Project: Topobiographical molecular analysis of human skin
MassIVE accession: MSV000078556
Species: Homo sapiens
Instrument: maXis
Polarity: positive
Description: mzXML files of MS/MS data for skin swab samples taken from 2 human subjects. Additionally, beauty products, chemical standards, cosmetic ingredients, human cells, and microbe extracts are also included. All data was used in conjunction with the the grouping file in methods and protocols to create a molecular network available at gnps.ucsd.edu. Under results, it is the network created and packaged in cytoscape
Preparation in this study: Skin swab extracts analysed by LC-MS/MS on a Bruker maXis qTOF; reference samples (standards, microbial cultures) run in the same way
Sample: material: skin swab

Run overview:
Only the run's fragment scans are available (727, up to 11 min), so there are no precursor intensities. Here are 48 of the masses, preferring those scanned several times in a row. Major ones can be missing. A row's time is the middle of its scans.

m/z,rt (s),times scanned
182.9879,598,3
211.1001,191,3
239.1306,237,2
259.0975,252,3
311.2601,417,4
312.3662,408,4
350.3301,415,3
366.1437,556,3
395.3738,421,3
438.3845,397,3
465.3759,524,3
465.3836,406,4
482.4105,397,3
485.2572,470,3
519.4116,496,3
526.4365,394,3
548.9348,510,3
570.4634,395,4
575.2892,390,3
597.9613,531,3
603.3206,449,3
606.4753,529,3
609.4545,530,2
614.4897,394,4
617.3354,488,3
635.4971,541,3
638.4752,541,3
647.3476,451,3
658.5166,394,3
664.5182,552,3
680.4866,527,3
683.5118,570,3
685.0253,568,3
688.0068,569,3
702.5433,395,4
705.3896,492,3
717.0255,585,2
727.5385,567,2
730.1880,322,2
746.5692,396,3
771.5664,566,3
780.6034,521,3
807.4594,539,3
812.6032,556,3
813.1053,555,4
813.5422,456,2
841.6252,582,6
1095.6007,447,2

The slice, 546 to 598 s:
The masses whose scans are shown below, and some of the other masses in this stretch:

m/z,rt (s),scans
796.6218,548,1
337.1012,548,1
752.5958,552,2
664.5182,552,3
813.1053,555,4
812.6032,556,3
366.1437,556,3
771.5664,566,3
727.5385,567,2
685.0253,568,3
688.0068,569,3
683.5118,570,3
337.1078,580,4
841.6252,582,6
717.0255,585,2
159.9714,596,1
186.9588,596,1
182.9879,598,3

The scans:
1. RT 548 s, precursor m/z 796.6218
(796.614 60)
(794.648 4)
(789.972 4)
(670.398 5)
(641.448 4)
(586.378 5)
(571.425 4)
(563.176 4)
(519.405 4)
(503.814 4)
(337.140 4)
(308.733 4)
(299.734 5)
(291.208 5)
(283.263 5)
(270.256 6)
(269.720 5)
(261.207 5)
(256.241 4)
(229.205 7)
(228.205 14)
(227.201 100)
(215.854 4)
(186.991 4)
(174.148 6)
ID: Ion C42H86NO12+, likely [M+NH4]+ of C42H82O12; structure open. This scan alone may not settle the call. (p = 0.77).
Chance of each structure for C42H82O12 [M+NH4]+:
  CCCCCCCCCCCC(=O)OCCOCCOCCOCCOCCOCCOCCOCCOCCOC(=O)CCCCCCCCCCC (0.41)
  something else (0.59)
Peak assignments:
  174.148 C9H20NO2+
  227.201 C14H27O2+
  283.263 C18H35O2+
  291.208 C22H27+
  586.378 C27H56NO12+
  641.448 C32H65O12+ loss of C10H21N
  796.614 C42H86NO12+ (precursor)

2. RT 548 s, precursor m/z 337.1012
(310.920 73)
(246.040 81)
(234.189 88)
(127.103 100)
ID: Ion formula C18H18NaO5+; adduct and structure open. This ion alone may not settle the call.

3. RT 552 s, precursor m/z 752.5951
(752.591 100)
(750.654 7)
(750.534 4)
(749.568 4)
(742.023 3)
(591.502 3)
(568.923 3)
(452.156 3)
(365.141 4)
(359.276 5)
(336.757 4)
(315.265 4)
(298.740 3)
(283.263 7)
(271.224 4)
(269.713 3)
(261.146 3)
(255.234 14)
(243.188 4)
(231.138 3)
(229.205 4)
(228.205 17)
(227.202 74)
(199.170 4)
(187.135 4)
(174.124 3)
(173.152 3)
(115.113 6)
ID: [M+NH4]+ of C40H78O11; a weak lead is CCCCCCCCCCCC(=O)OCCOCCOCCOCCOCCOCCOCCOCCOC(=O)CCCCCCCCCCC or something close to it. This scan alone may not settle the call. (p = 0.68).
Peak assignments:
  173.152 C10H21O2+
  199.170 C12H23O2+
  227.202 C14H27O2+
  231.138 C15H19O2+
  261.146 C16H21O3+
  271.224 C16H31O3+
  283.263 C18H35O2+
  315.265 C22H35O+
  359.276 C20H39O5+
  752.591 C40H82NO11+ (precursor)

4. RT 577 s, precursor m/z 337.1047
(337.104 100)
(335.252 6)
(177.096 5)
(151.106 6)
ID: Ion formula C18H18NaO5+; adduct and structure open. This ion alone may not settle the call.

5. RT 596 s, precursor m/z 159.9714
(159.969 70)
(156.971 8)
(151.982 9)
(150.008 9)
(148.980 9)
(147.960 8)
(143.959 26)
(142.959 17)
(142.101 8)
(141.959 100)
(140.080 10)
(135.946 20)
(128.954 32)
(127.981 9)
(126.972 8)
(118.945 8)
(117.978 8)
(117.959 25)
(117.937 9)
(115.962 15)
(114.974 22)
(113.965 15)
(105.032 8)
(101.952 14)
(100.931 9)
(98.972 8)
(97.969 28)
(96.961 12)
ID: Likely inorganic or metal-containing ion. This scan alone may not settle the call. (p = 0.72)

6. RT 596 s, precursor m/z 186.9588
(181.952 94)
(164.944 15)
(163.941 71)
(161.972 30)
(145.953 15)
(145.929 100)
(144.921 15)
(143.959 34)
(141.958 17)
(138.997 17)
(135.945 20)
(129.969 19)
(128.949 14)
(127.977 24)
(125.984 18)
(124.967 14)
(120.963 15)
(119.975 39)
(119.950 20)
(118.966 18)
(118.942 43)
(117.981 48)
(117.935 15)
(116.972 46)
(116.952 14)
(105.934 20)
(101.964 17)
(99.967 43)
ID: Likely inorganic or metal-containing ion. (p = 0.80)

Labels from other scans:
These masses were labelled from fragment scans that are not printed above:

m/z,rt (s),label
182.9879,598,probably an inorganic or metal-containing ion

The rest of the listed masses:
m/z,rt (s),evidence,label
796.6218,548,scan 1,probably C42H82O12 [M+NH4]+
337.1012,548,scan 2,probably C18H18NaO5+
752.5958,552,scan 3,"tentatively CCCCCCCCCCCC(=O)OCCOCCOCCOCCOCCOCCOCCOCCOC(=O)CCCCCCCCCCC or an isomer, C40H78O11 [M+NH4]+, usually a lab contaminant"
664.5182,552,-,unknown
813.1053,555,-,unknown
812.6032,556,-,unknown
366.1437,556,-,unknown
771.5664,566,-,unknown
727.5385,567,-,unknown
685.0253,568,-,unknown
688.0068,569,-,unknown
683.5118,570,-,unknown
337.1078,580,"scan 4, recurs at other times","probably C18H18NaO5+ (perhaps background, or a peak's tail)"
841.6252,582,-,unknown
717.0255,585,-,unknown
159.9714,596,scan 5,probably an inorganic or metal-containing ion
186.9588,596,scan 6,probably an inorganic or metal-containing ion